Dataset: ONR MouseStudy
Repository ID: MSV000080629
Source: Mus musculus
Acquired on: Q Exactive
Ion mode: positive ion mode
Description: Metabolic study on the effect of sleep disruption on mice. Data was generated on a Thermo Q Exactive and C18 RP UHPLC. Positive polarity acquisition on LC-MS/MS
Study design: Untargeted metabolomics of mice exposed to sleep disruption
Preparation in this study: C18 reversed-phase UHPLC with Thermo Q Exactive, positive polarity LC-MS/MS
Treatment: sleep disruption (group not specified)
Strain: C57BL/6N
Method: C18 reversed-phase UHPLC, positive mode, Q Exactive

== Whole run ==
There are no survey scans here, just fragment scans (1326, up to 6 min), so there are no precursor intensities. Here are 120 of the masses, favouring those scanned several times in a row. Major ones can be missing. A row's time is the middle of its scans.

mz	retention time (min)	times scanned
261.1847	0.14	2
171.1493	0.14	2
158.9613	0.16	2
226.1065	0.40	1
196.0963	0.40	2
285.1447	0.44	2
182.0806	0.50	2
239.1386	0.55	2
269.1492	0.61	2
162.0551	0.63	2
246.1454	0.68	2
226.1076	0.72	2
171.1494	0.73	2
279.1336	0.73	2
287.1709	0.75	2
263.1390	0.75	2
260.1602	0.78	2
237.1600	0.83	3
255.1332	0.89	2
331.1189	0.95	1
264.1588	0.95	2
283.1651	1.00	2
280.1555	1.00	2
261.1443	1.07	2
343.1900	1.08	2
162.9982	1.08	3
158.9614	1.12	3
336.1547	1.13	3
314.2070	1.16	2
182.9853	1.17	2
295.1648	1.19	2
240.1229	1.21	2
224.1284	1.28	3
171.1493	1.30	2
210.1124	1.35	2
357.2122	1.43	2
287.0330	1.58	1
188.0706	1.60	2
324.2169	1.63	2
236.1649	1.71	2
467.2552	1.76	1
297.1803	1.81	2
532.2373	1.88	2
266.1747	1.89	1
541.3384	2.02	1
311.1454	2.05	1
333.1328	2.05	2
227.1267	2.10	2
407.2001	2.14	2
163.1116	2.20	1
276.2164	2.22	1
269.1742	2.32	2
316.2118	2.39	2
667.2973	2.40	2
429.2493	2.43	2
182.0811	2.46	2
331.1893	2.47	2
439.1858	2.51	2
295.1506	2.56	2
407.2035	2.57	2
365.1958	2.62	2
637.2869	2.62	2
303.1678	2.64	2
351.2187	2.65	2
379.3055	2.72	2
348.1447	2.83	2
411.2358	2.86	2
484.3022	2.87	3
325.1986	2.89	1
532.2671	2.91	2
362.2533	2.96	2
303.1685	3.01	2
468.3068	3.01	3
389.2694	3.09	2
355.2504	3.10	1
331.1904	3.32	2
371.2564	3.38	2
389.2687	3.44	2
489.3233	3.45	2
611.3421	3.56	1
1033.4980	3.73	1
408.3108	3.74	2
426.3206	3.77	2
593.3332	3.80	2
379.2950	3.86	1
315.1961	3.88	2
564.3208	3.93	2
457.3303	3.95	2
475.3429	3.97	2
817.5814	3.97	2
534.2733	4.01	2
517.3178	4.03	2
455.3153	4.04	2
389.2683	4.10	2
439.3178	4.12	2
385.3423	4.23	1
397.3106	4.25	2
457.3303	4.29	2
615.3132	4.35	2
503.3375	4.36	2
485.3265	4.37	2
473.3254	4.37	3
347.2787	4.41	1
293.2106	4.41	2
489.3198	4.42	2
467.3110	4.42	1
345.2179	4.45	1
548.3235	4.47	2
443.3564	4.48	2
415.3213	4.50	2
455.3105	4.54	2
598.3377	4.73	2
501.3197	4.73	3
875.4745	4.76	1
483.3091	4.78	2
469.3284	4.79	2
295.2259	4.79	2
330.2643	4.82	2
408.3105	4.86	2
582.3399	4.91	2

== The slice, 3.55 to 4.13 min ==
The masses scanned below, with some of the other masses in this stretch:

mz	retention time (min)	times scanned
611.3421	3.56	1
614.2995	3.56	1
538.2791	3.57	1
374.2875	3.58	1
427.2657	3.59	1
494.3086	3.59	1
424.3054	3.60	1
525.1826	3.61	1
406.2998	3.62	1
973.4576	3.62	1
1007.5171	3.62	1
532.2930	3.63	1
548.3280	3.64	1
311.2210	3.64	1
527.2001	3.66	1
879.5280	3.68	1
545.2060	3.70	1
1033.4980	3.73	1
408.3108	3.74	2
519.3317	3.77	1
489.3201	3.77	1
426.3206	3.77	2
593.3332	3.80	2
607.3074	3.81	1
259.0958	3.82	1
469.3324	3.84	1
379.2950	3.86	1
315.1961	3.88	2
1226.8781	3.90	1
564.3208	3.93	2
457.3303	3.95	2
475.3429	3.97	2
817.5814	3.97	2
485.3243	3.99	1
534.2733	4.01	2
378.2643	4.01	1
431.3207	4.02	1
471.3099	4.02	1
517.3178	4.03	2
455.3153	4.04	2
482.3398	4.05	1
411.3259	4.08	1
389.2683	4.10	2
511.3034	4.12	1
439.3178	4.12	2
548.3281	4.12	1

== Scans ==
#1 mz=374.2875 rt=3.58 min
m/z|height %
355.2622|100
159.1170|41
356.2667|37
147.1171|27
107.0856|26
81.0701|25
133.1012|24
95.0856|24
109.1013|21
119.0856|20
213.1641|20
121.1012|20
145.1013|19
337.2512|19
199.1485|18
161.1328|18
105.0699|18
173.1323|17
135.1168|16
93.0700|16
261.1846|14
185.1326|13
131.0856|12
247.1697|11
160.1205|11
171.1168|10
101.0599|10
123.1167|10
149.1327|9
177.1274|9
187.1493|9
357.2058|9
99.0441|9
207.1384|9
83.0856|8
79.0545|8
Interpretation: Ion formula probably C20H40NO5+. A better scan would help confirm this. Estimated probability 0.74.
Fragment ions:
261.1846 C17H25O2+
199.1485 C15H19+
185.1326 C14H17+
177.1274 C12H17O+
173.1323 C13H17+
171.1168 C13H15+
161.1328 C12H17+
159.1170 C12H15+
149.1327 C11H17+
147.1171 C11H15+
145.1013 C11H13+
135.1168 C10H15+
131.0856 C10H11+
123.1167 C9H15+
119.0856 C9H11+
109.1013 C8H13+
107.0856 C8H11+
105.0699 C8H9+
101.0599 C5H9O2+
99.0441 C5H7O2+
95.0856 C7H11+
93.0700 C7H9+
83.0856 C6H11+
81.0701 C6H9+
79.0545 C6H7+

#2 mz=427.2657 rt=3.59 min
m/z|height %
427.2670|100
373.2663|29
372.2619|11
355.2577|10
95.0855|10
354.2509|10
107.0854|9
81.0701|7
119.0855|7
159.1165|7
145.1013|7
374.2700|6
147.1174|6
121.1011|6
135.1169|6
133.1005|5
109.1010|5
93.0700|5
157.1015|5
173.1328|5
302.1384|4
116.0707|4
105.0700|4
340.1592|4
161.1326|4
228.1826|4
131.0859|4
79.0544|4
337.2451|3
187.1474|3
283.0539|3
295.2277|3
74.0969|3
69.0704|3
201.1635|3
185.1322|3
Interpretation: Ion formula probably C21H40NaO7+. This ion alone may not settle the call. Estimated probability 0.59.
Fragment ions:
427.2670 C21H40NaO7+ precursor
295.2277 C18H31O3+
201.1635 C15H21+
187.1474 C14H19+
185.1322 C14H17+
173.1328 C13H17+
161.1326 C12H17+
159.1165 C12H15+
157.1015 C12H13+
147.1174 C11H15+
145.1013 C11H13+
135.1169 C10H15+
131.0859 C10H11+
119.0855 C9H11+
109.1010 C8H13+
107.0854 C8H11+
105.0700 C8H9+
95.0855 C7H11+
93.0700 C7H9+
81.0701 C6H9+
79.0544 C6H7+
69.0704 C5H9+

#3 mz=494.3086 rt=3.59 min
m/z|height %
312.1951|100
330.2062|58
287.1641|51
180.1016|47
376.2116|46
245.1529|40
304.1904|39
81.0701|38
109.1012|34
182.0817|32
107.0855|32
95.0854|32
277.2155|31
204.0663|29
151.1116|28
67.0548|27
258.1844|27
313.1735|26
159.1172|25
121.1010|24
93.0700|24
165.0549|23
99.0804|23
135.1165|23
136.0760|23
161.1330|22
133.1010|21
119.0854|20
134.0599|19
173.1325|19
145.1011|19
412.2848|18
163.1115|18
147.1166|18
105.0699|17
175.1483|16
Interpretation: Ion formula probably C25H45NNaO7+. This ion alone may not settle the call. Estimated probability 0.84.
Fragment ions:
277.2155 C18H29O2+
258.1844 C17H24NO+
245.1529 C16H21O2+
204.0663 C11H10NO3+
182.0817 C9H12NO3+
180.1016 C10H14NO2+
175.1483 C13H19+
173.1325 C13H17+
165.0549 C9H9O3+
163.1115 C11H15O+
161.1330 C12H17+
159.1172 C12H15+
151.1116 C10H15O+
147.1166 C11H15+
145.1011 C11H13+
136.0760 C8H10NO+
135.1165 C10H15+
134.0599 C8H8NO+
119.0854 C9H11+
109.1012 C8H13+
107.0855 C8H11+
105.0699 C8H9+
99.0804 C6H11O+
95.0854 C7H11+
93.0700 C7H9+
81.0701 C6H9+
67.0548 C5H7+

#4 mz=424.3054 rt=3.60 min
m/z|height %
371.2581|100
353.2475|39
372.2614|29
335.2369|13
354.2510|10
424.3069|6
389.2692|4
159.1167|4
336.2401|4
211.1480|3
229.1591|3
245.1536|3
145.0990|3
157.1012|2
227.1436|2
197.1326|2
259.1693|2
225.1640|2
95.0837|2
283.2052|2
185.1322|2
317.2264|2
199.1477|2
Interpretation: [M+NH4]+ of C24H38O5; probably 3-Dehydrocholic acid, CC(CCC(=O)O)C1CCC2C3C(O)CC4CC(=O)CCC4(C)C3CC(O)C12C or a near isomer. Estimated probability 0.88. Likely class: Steroids and steroid derivatives.
Fragment ions:
424.3069 C24H42NO5+ precursor
371.2581 C24H35O3+ loss of 2 H2O + NH3
353.2475 C24H33O2+
335.2369 C24H31O+
Chance of each structure for C24H38O5 [M+NH4]+:
3-Dehydrocholic acid, CC(CCC(=O)O)C1CCC2C3C(O)CC4CC(=O)CCC4(C)C3CC(O)C12C 0.39
something else 0.61

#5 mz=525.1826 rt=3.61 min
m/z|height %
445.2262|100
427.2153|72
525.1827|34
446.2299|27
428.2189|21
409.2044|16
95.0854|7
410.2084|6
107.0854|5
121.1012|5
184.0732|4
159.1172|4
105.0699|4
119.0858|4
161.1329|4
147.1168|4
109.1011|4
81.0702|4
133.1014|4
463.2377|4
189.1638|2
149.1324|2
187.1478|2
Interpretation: Precursor loses SO3 to 445.2262. Fragments with one fitting formula: 107.0854 C8H11+, 95.0854 C7H11+.

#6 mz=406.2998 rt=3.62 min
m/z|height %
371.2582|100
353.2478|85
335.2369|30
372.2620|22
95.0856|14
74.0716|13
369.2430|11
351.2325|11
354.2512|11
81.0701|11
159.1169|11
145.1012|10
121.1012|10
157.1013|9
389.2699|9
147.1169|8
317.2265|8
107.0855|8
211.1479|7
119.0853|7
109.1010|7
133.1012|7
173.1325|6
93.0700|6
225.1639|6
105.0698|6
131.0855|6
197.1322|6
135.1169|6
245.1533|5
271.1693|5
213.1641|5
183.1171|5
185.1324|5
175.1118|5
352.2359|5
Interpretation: Fragments with one fitting formula: 173.1325 C13H17+, 159.1169 C12H15+, 157.1013 C12H13+, 147.1169 C11H15+, 145.1012 C11H13+, 135.1169 C10H15+, 131.0855 C10H11+, 119.0853 C9H11+, 109.1010 C8H13+, 107.0855 C8H11+, 105.0698 C8H9+, 95.0856 C7H11+, 93.0700 C7H9+, 81.0701 C6H9+, 74.0716 C2H8N3+.

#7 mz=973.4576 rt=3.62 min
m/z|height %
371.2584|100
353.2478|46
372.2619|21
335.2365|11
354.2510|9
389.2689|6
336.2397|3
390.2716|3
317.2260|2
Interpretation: Ion formula C48H77O16S2+; adduct and structure open. This ion alone may not settle the call. Estimated probability 0.95.
Fragment ions:
389.2689 C24H37O4+
371.2584 C24H35O3+
353.2478 C24H33O2+
335.2365 C24H31O+

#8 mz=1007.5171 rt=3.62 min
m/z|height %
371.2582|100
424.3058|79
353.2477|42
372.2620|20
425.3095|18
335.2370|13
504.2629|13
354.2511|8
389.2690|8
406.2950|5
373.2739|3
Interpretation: Ion formula probably C48H83N2O16S2+. Estimated probability 0.58.
Fragment ions:
406.2950 C24H40NO4+
389.2690 C24H37O4+
371.2582 C24H35O3+
Chance of each structure for C24H41NO8S [2M+H]+:
CC(CCC(=O)O)C1CCC2C3C(O)CC4CC(N)(OS(=O)(=O)O)CCC4(C)C3CC(O)C12C (in silico) 0.16
something else 0.84

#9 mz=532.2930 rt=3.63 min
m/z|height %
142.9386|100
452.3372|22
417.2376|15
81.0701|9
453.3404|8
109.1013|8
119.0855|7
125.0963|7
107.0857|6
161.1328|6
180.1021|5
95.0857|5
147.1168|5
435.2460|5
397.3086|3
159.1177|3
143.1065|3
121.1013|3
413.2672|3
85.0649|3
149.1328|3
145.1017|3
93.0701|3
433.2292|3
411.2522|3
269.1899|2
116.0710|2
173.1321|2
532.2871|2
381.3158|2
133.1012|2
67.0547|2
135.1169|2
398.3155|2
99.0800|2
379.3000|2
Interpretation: Precursor loses SO3 to 452.3372. Fragments with one fitting formula: 161.1328 C12H17+, 147.1168 C11H15+, 125.0963 C8H13O+, 119.0855 C9H11+, 109.1013 C8H13+, 107.0857 C8H11+, 95.0857 C7H11+, 81.0701 C6H9+.

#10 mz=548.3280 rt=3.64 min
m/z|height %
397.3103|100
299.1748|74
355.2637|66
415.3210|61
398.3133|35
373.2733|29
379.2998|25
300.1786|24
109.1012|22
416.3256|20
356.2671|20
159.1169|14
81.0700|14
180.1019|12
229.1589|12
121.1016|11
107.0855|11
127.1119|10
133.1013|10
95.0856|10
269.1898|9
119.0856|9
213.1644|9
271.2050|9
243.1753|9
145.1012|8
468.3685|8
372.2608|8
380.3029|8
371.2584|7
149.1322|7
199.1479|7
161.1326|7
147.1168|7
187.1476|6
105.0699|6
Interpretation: Ion formula probably C27H50NO8S+.

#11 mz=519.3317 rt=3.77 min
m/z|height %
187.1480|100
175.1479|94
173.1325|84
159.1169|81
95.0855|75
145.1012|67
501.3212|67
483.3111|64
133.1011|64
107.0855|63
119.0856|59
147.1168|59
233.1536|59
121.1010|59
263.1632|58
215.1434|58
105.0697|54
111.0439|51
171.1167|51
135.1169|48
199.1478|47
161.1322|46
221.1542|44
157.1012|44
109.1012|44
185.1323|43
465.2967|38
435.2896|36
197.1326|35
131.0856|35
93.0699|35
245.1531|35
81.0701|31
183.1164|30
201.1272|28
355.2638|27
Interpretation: Level 3: related to the [M+H]+ ion of 9-acetyl-17-hydroxy-10,14-dimethyl-20-oxahexacyclo[11.9.0.0<2,10>.0<4,9>.0<14, 19>.0<19,21>]docosane, CC(=O)C12CCCCC1CC1C3CC4OC45CC(O)CCC5(C)C3CCC12C, with +C5H8O4 (+132.0423 Da). Formula C30H46O7, [M+H]+. The scaffold is a hypothesis.
Fragment ions:
501.3212 C30H45O6+ loss of H2O
483.3111 C30H43O5+ loss of 2 H2O
199.1478 C15H19+
197.1326 C15H17+
187.1480 C14H19+
185.1323 C14H17+
183.1164 C14H15+
175.1479 C13H19+
173.1325 C13H17+
171.1167 C13H15+
161.1322 C12H17+
159.1169 C12H15+
157.1012 C12H13+
147.1168 C11H15+
145.1012 C11H13+
135.1169 C10H15+
131.0856 C10H11+
119.0856 C9H11+
109.1012 C8H13+
107.0855 C8H11+
105.0697 C8H9+
95.0855 C7H11+
93.0699 C7H9+
81.0701 C6H9+

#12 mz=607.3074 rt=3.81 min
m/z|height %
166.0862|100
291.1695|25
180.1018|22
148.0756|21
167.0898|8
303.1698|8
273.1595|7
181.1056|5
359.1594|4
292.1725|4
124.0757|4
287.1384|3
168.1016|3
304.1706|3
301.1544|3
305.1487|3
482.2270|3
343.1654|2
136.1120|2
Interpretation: Likely formula C33H42N4O7 ([M+H]+, ion C33H43N4O7+). Estimated probability 0.95.
Fragment ions:
359.1594 C19H23N2O5+
303.1698 C17H23N2O3+
291.1695 C16H23N2O3+
273.1595 C16H21N2O2+
180.1018 C10H14NO2+
166.0862 C9H12NO2+
148.0756 C9H10NO+

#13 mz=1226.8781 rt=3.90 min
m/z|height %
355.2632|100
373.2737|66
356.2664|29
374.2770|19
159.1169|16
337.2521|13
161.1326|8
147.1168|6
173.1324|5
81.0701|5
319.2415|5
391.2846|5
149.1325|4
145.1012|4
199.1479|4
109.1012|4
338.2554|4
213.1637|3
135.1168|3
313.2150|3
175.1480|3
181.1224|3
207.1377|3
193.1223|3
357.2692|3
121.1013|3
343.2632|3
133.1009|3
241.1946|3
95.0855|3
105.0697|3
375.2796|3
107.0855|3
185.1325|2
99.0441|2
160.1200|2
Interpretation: Fragments with one fitting formula: 173.1324 C13H17+, 161.1326 C12H17+, 159.1169 C12H15+, 147.1168 C11H15+.

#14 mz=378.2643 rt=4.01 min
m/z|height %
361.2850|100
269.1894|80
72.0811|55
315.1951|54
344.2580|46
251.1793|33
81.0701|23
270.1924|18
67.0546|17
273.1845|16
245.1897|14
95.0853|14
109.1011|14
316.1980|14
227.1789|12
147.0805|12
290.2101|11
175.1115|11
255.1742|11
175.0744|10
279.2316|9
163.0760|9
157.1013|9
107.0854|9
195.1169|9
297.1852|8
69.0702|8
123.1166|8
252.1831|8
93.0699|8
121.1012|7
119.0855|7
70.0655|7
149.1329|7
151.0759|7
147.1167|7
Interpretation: Ion formula C22H36NO4+; adduct and structure open. A better scan would help confirm this. Estimated probability 0.94.
Fragment ions:
315.1951 C20H27O3+
297.1852 C20H25O2+
290.2101 C18H28NO2+ loss of C4H8O2
279.2316 C18H31O2+ loss of C4H5NO2
273.1845 C18H25O2+ loss of C4H11NO2
269.1894 C19H25O+
251.1793 C19H23+
245.1897 C17H25O+ loss of C5H11NO3
227.1789 C17H23+ loss of C5H13NO4
195.1169 C15H15+
175.1115 C12H15O+
175.0744 C11H11O2+
163.0760 C10H11O2+
157.1013 C12H13+
151.0759 C9H11O2+
149.1329 C11H17+
147.1167 C11H15+
147.0805 C10H11O+
123.1166 C9H15+
119.0855 C9H11+
109.1011 C8H13+
107.0854 C8H11+
95.0853 C7H11+
93.0699 C7H9+
81.0701 C6H9+
69.0702 C5H9+
67.0546 C5H7+

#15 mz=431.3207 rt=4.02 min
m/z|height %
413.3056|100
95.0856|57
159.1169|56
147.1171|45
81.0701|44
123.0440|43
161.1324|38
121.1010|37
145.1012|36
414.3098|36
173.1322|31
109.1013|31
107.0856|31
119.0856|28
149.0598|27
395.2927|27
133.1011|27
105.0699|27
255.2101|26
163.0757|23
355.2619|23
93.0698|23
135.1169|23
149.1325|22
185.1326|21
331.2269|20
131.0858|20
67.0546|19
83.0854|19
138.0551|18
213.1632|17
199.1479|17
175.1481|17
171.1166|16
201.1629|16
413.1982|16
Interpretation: Fragments with one fitting formula: 173.1322 C13H17+, 171.1166 C13H15+, 161.1324 C12H17+, 159.1169 C12H15+, 149.1325 C11H17+, 147.1171 C11H15+, 145.1012 C11H13+, 138.0551 C7H8NO2+, 135.1169 C10H15+, 131.0858 C10H11+, 119.0856 C9H11+, 109.1013 C8H13+, 107.0856 C8H11+, 105.0699 C8H9+, 95.0856 C7H11+, 93.0698 C7H9+, 83.0854 C6H11+, 81.0701 C6H9+, 67.0546 C5H7+.

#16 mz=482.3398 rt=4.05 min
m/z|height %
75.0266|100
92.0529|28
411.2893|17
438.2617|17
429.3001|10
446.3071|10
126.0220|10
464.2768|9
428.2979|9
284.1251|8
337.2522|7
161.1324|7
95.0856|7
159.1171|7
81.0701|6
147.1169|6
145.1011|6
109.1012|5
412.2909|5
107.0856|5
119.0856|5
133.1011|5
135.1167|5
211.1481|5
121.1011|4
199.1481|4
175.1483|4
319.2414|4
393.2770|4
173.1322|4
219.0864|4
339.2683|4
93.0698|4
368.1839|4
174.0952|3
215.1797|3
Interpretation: Fragments with one fitting formula: 161.1324 C12H17+, 159.1171 C12H15+, 147.1169 C11H15+, 145.1011 C11H13+, 135.1167 C10H15+, 119.0856 C9H11+, 109.1012 C8H13+, 107.0856 C8H11+, 95.0856 C7H11+, 81.0701 C6H9+.

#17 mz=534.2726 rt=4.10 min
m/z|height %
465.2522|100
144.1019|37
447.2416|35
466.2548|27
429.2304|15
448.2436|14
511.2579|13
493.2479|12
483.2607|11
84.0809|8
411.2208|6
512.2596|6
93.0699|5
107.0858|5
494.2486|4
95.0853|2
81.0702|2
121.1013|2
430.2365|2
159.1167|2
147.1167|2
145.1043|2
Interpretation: Fragments with one fitting formula: 144.1019 C7H14NO2+, 93.0699 C7H9+, 84.0809 C5H10N+. Formula candidates: C25H44NO9S+, score 0.47.

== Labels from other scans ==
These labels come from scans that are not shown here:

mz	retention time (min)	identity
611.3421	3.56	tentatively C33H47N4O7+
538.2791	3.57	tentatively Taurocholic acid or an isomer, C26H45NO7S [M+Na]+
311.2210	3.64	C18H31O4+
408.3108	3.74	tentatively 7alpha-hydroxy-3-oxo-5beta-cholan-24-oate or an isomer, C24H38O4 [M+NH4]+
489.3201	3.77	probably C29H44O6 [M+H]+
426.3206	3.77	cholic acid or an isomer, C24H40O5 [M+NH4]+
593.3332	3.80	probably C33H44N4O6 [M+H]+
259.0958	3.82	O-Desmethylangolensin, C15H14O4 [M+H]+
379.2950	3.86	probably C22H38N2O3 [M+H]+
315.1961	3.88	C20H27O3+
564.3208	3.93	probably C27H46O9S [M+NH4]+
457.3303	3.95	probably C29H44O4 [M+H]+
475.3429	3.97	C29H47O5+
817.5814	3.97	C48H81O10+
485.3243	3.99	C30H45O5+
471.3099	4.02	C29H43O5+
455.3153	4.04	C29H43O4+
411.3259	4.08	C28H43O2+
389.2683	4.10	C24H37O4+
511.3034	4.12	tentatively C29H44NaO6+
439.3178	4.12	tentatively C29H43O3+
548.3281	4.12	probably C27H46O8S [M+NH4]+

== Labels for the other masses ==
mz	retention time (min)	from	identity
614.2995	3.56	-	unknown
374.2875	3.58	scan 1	tentatively C20H40NO5+
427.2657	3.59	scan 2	tentatively C21H40NaO7+
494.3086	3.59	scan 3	tentatively C25H45NNaO7+
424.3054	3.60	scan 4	likely 3-Dehydrocholic acid or an isomer, C24H38O5 [M+NH4]+
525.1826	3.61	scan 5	unknown
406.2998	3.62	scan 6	unknown
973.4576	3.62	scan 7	probably C48H77O16S2+
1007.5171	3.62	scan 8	tentatively C48H83N2O16S2+
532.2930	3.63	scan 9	unknown
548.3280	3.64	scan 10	tentatively C27H50NO8S+
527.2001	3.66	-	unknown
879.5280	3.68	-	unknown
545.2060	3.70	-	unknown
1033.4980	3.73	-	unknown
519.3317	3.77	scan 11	probably C30H46O7 [M+H]+
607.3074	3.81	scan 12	probably C33H42N4O7 [M+H]+
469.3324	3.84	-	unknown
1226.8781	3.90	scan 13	unknown
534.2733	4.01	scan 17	unknown
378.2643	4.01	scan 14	probably C22H36NO4+
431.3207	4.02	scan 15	unknown
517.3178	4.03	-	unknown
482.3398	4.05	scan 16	unknown